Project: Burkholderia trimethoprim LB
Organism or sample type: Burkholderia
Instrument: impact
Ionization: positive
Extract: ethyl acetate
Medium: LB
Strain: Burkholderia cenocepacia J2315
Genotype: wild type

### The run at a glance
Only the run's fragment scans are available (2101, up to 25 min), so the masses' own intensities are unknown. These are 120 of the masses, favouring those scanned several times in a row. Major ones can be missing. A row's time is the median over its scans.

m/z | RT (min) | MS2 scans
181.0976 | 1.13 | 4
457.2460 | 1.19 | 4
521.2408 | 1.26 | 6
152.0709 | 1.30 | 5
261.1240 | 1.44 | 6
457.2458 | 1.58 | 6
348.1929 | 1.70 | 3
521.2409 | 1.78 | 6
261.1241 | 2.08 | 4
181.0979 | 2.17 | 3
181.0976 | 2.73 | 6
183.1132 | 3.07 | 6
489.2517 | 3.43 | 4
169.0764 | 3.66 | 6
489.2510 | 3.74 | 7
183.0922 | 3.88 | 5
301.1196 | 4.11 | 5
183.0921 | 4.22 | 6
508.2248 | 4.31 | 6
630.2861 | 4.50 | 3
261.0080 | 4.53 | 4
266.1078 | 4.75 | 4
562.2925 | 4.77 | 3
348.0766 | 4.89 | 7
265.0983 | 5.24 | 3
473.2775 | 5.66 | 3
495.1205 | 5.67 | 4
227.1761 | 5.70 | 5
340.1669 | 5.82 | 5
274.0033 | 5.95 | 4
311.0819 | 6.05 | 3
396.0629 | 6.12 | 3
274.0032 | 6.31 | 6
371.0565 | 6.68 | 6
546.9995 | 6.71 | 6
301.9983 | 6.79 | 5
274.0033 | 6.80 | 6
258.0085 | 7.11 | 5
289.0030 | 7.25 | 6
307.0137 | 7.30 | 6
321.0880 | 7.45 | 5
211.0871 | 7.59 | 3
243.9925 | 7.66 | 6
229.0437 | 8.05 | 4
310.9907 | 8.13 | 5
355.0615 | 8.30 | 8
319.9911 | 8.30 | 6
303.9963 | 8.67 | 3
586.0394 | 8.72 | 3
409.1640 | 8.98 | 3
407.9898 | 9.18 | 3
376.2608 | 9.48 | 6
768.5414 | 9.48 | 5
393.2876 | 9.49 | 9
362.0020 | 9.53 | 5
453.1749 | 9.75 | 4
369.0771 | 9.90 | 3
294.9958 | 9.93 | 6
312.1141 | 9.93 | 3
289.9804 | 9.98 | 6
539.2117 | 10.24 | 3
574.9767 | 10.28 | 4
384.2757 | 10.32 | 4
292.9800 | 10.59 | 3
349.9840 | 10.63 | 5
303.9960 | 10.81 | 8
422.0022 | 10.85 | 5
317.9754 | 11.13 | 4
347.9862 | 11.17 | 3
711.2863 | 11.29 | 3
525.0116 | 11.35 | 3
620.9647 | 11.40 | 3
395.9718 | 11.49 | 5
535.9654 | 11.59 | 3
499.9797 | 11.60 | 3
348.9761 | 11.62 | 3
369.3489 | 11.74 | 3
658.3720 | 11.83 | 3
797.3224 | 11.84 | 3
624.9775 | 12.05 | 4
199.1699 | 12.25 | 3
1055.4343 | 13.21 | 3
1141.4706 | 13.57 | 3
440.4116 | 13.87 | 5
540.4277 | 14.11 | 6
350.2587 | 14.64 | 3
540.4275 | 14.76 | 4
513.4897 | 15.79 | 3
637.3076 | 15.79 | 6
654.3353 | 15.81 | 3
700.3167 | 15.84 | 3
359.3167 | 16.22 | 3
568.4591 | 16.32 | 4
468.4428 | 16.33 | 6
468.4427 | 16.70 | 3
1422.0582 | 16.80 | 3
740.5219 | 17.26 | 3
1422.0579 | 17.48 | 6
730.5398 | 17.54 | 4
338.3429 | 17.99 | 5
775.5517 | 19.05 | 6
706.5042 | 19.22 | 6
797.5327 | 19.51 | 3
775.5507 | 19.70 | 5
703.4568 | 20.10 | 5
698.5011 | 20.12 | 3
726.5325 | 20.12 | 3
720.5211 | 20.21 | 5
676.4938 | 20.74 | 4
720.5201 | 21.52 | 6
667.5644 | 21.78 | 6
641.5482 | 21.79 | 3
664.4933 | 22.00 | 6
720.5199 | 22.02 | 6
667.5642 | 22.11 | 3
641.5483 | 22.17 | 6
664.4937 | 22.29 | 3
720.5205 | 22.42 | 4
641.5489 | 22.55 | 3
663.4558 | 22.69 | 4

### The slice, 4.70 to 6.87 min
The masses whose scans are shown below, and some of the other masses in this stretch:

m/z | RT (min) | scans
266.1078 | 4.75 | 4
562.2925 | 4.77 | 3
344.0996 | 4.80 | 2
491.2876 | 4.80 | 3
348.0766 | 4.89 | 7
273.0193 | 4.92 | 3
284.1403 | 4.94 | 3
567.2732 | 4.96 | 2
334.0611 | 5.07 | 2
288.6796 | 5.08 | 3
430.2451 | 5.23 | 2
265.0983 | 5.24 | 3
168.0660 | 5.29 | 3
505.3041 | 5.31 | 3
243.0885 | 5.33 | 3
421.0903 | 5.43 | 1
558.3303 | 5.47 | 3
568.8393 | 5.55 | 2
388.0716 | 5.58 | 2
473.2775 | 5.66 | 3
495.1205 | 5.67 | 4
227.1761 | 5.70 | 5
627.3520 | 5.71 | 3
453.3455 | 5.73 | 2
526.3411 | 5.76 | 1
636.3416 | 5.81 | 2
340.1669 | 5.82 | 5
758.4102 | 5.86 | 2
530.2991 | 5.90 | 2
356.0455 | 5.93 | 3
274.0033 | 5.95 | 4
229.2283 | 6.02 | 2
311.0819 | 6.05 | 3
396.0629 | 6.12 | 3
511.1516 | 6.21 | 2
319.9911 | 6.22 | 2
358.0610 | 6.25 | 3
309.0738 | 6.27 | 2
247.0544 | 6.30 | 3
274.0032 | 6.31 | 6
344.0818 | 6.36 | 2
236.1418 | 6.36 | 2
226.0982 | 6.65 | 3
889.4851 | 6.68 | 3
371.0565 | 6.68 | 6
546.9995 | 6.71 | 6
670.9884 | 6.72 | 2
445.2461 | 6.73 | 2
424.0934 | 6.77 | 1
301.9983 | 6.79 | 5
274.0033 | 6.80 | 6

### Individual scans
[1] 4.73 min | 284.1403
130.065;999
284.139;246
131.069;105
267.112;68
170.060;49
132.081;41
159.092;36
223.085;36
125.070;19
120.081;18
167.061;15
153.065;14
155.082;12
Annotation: Level 2: cyclo(L-Trp-L-Pro) | C16H17N3O2 | [M+H]+ | O=C1NC(Cc2c[nH]c3ccccc23)C(=O)N2CCCC12.
Annotated peaks:
- 284.139 C16H18N3O2+ precursor
- 170.060 C11H8NO+ (C5H10N2O lost)
- 159.092 C10H11N2+ tryptophan immonium
- 155.082 C7H11N2O2+ (*C1NC(=O)C2CCCN2C1=O)
- 153.065 C7H9N2O2+ (*C1NC(=O)C2CCCN2C1=O)
- 132.081 C9H10N+ (*Cc1c[nH]c2ccccc12)
- 130.065 C9H8N+ indolylmethyl (quinolinium)
- 125.070 C6H9N2O+ (C10H9NO lost)

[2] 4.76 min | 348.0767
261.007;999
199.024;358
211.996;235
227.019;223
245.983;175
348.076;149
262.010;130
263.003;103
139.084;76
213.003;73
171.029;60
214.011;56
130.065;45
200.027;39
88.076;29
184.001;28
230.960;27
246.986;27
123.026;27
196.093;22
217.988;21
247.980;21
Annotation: Tentative composition C14H22NO3S3+.
Annotated peaks:
- 348.076 C14H22NO3S3+ precursor
- 261.007 C10H13O2S3+ (C4H9NO lost)
- 245.983 C9H10O2S3+•
- 227.019 C10H11O2S2+ (C4H11NOS lost)
- 213.003 C9H9O2S2+ (C5H13NOS lost)
- 211.996 C9H8O2S2+•
- 199.024 C9H11OS2+ (C5H11NO2S lost)
- 171.029 C8H11S2+ (C6H11NO3S lost)
- 130.065 C9H8N+

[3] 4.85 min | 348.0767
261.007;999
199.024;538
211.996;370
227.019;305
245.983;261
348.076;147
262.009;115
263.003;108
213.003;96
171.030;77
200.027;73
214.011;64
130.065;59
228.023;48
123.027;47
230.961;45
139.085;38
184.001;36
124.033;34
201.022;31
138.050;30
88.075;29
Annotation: Tentative composition C14H22NO3S3+.
Annotated peaks:
- 348.076 C14H22NO3S3+ precursor
- 261.007 C10H13O2S3+ (C4H9NO lost)
- 245.983 C9H10O2S3+•
- 230.961 C8H7O2S3+ (C6H15NO lost)
- 227.019 C10H11O2S2+ (C4H11NOS lost)
- 211.996 C9H8O2S2+•
- 199.024 C9H11OS2+ (C5H11NO2S lost)
- 171.030 C8H11S2+ (C6H11NO3S lost)
- 130.065 C9H8N+
- 123.027 C7H7S+

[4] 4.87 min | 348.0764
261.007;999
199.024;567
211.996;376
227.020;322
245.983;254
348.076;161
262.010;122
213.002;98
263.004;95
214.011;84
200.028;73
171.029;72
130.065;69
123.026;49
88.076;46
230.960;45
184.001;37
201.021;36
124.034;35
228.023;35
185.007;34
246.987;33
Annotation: Tentative composition C14H22NO3S3+.
Annotated peaks:
- 348.076 C14H22NO3S3+ precursor
- 261.007 C10H13O2S3+ (C4H9NO lost)
- 245.983 C9H10O2S3+•
- 230.960 C8H7O2S3+ (C6H15NO lost)
- 227.020 C10H11O2S2+ (C4H11NOS lost)
- 211.996 C9H8O2S2+•
- 199.024 C9H11OS2+ (C5H11NO2S lost)
- 171.029 C8H11S2+ (C6H11NO3S lost)
- 130.065 C9H8N+
- 123.026 C7H7S+
- 88.076 C4H10NO+

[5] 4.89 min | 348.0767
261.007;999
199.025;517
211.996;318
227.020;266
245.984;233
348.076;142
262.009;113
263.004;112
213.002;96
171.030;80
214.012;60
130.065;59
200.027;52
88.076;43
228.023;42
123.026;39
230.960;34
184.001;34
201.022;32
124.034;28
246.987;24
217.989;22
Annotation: Tentative composition C14H22NO3S3+.
Annotated peaks:
- 348.076 C14H22NO3S3+ precursor
- 261.007 C10H13O2S3+ (C4H9NO lost)
- 245.984 C9H10O2S3+•
- 227.020 C10H11O2S2+ (C4H11NOS lost)
- 211.996 C9H8O2S2+•
- 199.025 C9H11OS2+ (C5H11NO2S lost)
- 171.030 C8H11S2+ (C6H11NO3S lost)
- 130.065 C9H8N+
- 88.076 C4H10NO+

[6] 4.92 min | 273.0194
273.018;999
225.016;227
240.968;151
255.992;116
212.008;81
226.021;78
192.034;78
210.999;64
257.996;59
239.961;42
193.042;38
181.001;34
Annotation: Likely formula C10H12N2OS3 ([M+H]+, ion C10H13N2OS3+).
Annotated peaks:
- 273.018 C10H13N2OS3+ precursor
- 255.992 C10H10NOS3+ (NH3 lost)
- 240.968 C9H7NOS3+•
- 225.016 C9H9N2OS2+ (CH4S lost)
- 210.999 C8H7N2OS2+ (C2H6S lost)
- 192.034 C9H8N2OS+•
- 181.001 C8H7NS2+•

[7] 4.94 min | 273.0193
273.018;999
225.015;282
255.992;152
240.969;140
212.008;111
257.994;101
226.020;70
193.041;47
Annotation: Likely formula C10H12N2OS3 ([M+H]+, ion C10H13N2OS3+).
Annotated peaks:
- 273.018 C10H13N2OS3+ precursor
- 257.994 C9H10N2OS3+•
- 255.992 C10H10NOS3+ (NH3 lost)
- 240.969 C9H7NOS3+•
- 225.015 C9H9N2OS2+ (CH4S lost)
- 212.008 C8H8N2OS2+•

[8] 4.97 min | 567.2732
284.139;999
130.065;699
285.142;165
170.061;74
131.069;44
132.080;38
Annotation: This mass peaks at the same time as that of scan 1, and the two masses fit one molecule, C16H17N3O2, as [M+H]+ there and [2M+H]+ here. So this ion is probably C32H35N6O4+.
Annotated peaks:
- 284.139 C16H18N3O2+
- 130.065 C9H8N+

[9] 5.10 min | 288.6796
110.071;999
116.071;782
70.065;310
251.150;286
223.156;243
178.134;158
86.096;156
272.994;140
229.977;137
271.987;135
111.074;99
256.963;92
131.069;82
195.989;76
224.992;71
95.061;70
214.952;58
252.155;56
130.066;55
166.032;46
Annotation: Small ions: 86.096 C5H12N+, 70.065 C4H8N+.

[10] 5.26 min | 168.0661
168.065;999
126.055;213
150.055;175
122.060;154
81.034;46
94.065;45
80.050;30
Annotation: Likely formula C8H9NO3 ([M+H]+, ion C8H10NO3+).
Annotated peaks:
- 168.065 C8H10NO3+ precursor
- 150.055 C8H8NO2+ (H2O lost)
- 126.055 C6H8NO2+ (C2H2O lost)
- 122.060 C7H8NO+ (CH2O2 lost)
- 94.065 C6H8N+ (C2H2O3 lost)
- 81.034 C5H5O+ (C3H5NO2 lost)
- 80.050 C5H6N+ (C3H4O3 lost)
Chance of each structure for C8H9NO3 [M+H]+:
- 2-acetyl-3-hydroxy-1-methylpyridin-4-one, CC(=O)c1c(O)c(=O)ccn1C (6%)
- Pyridoxal, Cc1ncc(CO)c(C=O)c1O (5%)
- other (89%)

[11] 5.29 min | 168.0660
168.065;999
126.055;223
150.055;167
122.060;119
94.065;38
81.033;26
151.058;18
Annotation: Likely formula C8H9NO3 ([M+H]+, ion C8H10NO3+).
Annotated peaks:
- 168.065 C8H10NO3+ precursor
- 150.055 C8H8NO2+ (H2O lost)
- 126.055 C6H8NO2+ (C2H2O lost)
- 122.060 C7H8NO+ (CH2O2 lost)
- 94.065 C6H8N+ (C2H2O3 lost)
- 81.033 C5H5O+ (C3H5NO2 lost)
Chance of each structure for C8H9NO3 [M+H]+:
- 2-acetyl-3-hydroxy-1-methylpyridin-4-one, CC(=O)c1c(O)c(=O)ccn1C (6%)
- Pyridoxal, Cc1ncc(CO)c(C=O)c1O (5%)
- other (89%)

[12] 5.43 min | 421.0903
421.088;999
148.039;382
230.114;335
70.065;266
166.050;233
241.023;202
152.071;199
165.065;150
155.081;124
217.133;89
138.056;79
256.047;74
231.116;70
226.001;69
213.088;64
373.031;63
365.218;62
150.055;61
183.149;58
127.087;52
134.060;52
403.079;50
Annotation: Neutral losses: H2O to 403.079. Small ions: 155.081 C7H11N2O2+, 127.087 C6H11N2O+, 70.065 C4H8N+.

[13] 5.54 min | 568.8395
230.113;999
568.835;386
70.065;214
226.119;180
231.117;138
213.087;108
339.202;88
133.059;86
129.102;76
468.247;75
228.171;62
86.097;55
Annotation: Small ions: 129.102 C6H13N2O+, 86.097 C5H12N+, 70.065 C4H8N+.

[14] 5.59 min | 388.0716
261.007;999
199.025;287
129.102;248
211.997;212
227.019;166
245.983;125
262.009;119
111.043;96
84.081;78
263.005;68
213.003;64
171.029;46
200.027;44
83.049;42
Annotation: Small ions: 129.102 C6H13N2O+, 84.081 C5H10N+.

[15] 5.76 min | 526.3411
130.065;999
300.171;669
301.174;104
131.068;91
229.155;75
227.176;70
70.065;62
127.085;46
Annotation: Small ions: 130.065 C9H8N+, 70.065 C4H8N+.

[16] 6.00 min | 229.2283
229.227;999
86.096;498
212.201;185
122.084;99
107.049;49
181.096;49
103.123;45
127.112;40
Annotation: Tentatively N-(5-aminopentyl)octanamide, CCCCCCCC(=O)NCCCCCN or a related isomer (C13H28N2O, [M+H]+). This structure is predicted, not taken from a compound database.
Annotated peaks:
- 229.227 C13H29N2O+ precursor
- 212.201 C13H26NO+ (NH3 lost)
- 127.112 C8H15O+ (C5H14N2 lost)
- 103.123 C5H15N2+ (C8H14O lost)
- 86.096 C5H12N+ (C8H17NO lost)

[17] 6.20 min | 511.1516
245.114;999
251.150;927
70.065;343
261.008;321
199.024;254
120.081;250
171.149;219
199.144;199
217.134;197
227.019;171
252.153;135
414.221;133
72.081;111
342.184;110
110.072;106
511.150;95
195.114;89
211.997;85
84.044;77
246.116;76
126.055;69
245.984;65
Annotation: Small ions: 171.149 C9H19N2O+, 126.055 C6H8NO2+, 120.081 C8H10N+, 110.072 C5H8N3+, 84.044 C4H6NO+, 72.081 C4H10N+, 70.065 C4H8N+.

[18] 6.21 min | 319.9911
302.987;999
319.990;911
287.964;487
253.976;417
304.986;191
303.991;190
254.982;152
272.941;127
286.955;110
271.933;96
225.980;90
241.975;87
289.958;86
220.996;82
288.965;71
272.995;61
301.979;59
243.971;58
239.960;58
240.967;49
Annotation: Likely inorganic or metal-containing ion.

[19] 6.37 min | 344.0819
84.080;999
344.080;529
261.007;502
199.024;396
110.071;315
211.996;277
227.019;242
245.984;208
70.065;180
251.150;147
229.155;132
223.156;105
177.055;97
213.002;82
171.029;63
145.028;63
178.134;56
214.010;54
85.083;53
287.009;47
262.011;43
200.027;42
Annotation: Small ions: 171.029 C7H7O5+, 84.080 C5H10N+, 70.065 C4H8N+.

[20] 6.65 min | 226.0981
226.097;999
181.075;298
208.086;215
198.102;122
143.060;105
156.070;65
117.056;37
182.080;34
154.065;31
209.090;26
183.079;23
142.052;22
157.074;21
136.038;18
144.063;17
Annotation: Tentative composition C13H12N3O+. This spectrum alone may not be enough to confirm it.
Annotated peaks:
- 226.097 C13H12N3O+ precursor
- 208.086 C13H10N3+ (H2O lost)
- 198.102 C12H12N3+ (CO lost)
- 181.075 C12H9N2+ (CH3NO lost)
- 154.065 C11H8N+ (C2H4N2O lost)
- 143.060 C9H7N2+ (C4H5NO lost)

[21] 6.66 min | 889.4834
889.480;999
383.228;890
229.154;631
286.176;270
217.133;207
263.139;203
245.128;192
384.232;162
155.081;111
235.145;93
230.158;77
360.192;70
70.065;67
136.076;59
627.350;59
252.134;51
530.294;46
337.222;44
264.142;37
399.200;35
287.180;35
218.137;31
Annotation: Tentatively CCC(C)C(NC(=O)C1CCCN1C(=O)CNC(=O)C1CCCN1C(=O)C(Cc1ccccc1)NC(=O)C1CCCN1C(=O)C(Cc1ccc(O)cc1)NC(=O)C(N)C(C)C)C(=O)O or a related isomer (C46H64N8O10, [M+H]+). Likely class: Carboxylic acids and derivatives.
Annotated peaks:
- 889.480 C46H65N8O10+ precursor
- 530.294 C22H40N7O8+
- 286.176 C13H24N3O4+
- 263.139 C14H19N2O3+
- 252.134 C12H18N3O3+
- 245.128 C14H17N2O2+
- 235.145 C13H19N2O2+
- 229.154 C11H21N2O3+
- 217.133 C13H17N2O+
- 155.081 C7H11N2O2+
- 136.076 C8H10NO+
- 70.065 C4H8N+
Chance of each structure for C46H64N8O10 [M+H]+:
- CCC(C)C(NC(=O)C1CCCN1C(=O)CNC(=O)C1CCCN1C(=O)C(Cc1ccccc1)NC(=O)C1CCCN1C(=O)C(Cc1ccc(O)cc1)NC(=O)C(N)C(C)C)C(=O)O (38%)
- other (62%)

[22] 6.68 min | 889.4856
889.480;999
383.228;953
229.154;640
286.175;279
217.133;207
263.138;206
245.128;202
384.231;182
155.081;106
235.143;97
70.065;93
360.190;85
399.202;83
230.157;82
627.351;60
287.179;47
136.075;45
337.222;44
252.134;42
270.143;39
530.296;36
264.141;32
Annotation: Tentatively CCC(C)C(NC(=O)C1CCCN1C(=O)CNC(=O)C1CCCN1C(=O)C(Cc1ccccc1)NC(=O)C1CCCN1C(=O)C(Cc1ccc(O)cc1)NC(=O)C(N)C(C)C)C(=O)O or a related isomer (C46H64N8O10, [M+H]+). Likely class: Carboxylic acids and derivatives.
Annotated peaks:
- 889.480 C46H65N8O10+ precursor
- 337.222 C16H33O7+
- 286.175 C13H24N3O4+
- 263.138 C14H19N2O3+
- 252.134 C12H18N3O3+
- 245.128 C14H17N2O2+
- 235.143 C13H19N2O2+
- 229.154 C11H21N2O3+
- 217.133 C13H17N2O+
- 155.081 C7H11N2O2+
- 70.065 C4H8N+
Chance of each structure for C46H64N8O10 [M+H]+:
- CCC(C)C(NC(=O)C1CCCN1C(=O)CNC(=O)C1CCCN1C(=O)C(Cc1ccccc1)NC(=O)C1CCCN1C(=O)C(Cc1ccc(O)cc1)NC(=O)C(N)C(C)C)C(=O)O (38%)
- other (62%)

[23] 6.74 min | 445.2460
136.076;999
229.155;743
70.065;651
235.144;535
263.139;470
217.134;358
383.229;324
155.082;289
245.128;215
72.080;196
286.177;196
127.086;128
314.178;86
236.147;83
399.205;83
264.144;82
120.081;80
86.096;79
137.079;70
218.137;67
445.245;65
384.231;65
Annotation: Small ions: 155.082 C7H11N2O2+, 136.076 C8H10NO+, 127.086 C6H11N2O+, 120.081 C8H10N+, 86.096 C5H12N+, 72.080 C4H10N+, 70.065 C4H8N+. Formula candidates: C23H33N4O5+, score 0.38.

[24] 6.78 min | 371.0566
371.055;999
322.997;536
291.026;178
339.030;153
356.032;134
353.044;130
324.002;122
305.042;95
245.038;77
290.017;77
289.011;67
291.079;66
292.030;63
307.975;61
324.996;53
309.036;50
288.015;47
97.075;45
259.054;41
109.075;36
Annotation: Tentative composition C16H17Cl2N2O4+. This ion alone may not settle the call.
Annotated peaks:
- 371.055 C16H17Cl2N2O4+ precursor
- 356.032 C15H14Cl2N2O4+•
- 339.030 C15H13Cl2N2O3+ (CH4O lost)
- 322.997 C14H9Cl2N2O3+
- 291.079 C16H16ClO3+ (HClN2O lost)
- 109.075 C6H9N2+

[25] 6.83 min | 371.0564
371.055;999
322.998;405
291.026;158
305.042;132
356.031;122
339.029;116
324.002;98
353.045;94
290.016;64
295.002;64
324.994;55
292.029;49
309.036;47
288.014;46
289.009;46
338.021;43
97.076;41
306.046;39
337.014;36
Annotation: Neutral losses: H2O to 353.045, CH4O to 339.029. Small ions: 97.076 C5H9N2+. Formula candidates: C15H11N6O4S+, score 0.09.

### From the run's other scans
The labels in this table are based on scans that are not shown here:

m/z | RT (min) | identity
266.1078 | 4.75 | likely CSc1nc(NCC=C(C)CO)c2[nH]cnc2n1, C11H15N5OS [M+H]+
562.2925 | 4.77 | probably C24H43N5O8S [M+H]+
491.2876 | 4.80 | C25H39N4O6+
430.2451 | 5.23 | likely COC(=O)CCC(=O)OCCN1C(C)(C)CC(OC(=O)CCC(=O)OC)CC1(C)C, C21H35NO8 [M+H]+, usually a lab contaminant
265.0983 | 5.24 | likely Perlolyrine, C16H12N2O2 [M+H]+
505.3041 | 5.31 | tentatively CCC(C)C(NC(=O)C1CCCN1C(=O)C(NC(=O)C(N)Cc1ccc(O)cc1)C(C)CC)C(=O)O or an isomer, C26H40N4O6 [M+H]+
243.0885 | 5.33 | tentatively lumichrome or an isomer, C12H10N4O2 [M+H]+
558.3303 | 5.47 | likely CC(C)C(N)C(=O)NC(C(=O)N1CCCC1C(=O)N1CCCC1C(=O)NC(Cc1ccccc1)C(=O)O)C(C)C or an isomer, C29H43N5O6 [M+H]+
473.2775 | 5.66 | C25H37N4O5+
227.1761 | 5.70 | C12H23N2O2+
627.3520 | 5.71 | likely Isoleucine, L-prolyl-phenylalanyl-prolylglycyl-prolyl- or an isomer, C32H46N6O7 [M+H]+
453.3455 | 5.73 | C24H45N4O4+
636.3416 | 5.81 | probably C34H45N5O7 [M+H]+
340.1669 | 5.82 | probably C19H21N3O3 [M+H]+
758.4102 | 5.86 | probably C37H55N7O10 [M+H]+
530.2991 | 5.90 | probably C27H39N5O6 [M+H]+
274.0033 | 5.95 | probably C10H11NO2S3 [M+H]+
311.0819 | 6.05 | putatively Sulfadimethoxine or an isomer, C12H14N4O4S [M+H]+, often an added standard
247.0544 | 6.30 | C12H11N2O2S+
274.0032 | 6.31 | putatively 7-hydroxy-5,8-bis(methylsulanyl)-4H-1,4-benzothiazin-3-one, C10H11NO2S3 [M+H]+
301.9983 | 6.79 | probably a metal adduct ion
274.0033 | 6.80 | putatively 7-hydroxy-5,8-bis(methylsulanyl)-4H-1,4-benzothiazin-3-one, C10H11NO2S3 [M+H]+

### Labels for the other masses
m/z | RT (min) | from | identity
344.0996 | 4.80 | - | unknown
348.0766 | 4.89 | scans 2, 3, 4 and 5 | tentatively C14H22NO3S3+
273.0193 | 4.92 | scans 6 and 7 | probably C10H12N2OS3 [M+H]+
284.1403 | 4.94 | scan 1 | putatively cyclo(L-Trp-L-Pro), C16H17N3O2 [M+H]+
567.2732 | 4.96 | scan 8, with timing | probably [2M+H]+ of the molecule that gives 284.1403 (putatively cyclo(L-Trp-L-Pro))
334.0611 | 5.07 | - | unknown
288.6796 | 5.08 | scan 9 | unknown
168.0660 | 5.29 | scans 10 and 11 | probably C8H9NO3 [M+H]+
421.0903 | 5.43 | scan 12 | unknown
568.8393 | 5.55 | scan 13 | unknown
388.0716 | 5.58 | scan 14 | unknown
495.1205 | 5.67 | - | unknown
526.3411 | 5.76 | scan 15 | unknown
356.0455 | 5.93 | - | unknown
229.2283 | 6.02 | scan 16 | tentatively N-(5-aminopentyl)octanamide or an isomer, C13H28N2O [M+H]+
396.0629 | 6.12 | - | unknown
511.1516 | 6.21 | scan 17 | unknown
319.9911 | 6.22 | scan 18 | probably an inorganic or metal-containing ion
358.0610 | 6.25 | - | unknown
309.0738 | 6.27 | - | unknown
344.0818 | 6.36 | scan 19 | unknown
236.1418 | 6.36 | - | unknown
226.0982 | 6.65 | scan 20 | tentatively C13H12N3O+
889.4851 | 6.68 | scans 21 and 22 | tentatively CCC(C)C(NC(=O)C1CCCN1C(=O)CNC(=O)C1CCCN1C(=O)C(Cc1ccccc1)NC(=O)C1CCCN1C(=O)C(Cc1ccc(O)cc1)NC(=O)C(N)C(C)C)C(=O)O or an isomer, C46H64N8O10 [M+H]+
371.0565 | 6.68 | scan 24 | tentatively C16H17Cl2N2O4+
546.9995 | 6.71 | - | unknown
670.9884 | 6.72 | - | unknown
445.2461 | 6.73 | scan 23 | unknown
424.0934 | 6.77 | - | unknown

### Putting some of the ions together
- At 4.94 min, 2 masses probably come from one molecule, putatively cyclo(L-Trp-L-Pro) (C16H17N3O2): 284.1403 [M+H]+ and 567.2732 [2M+H]+.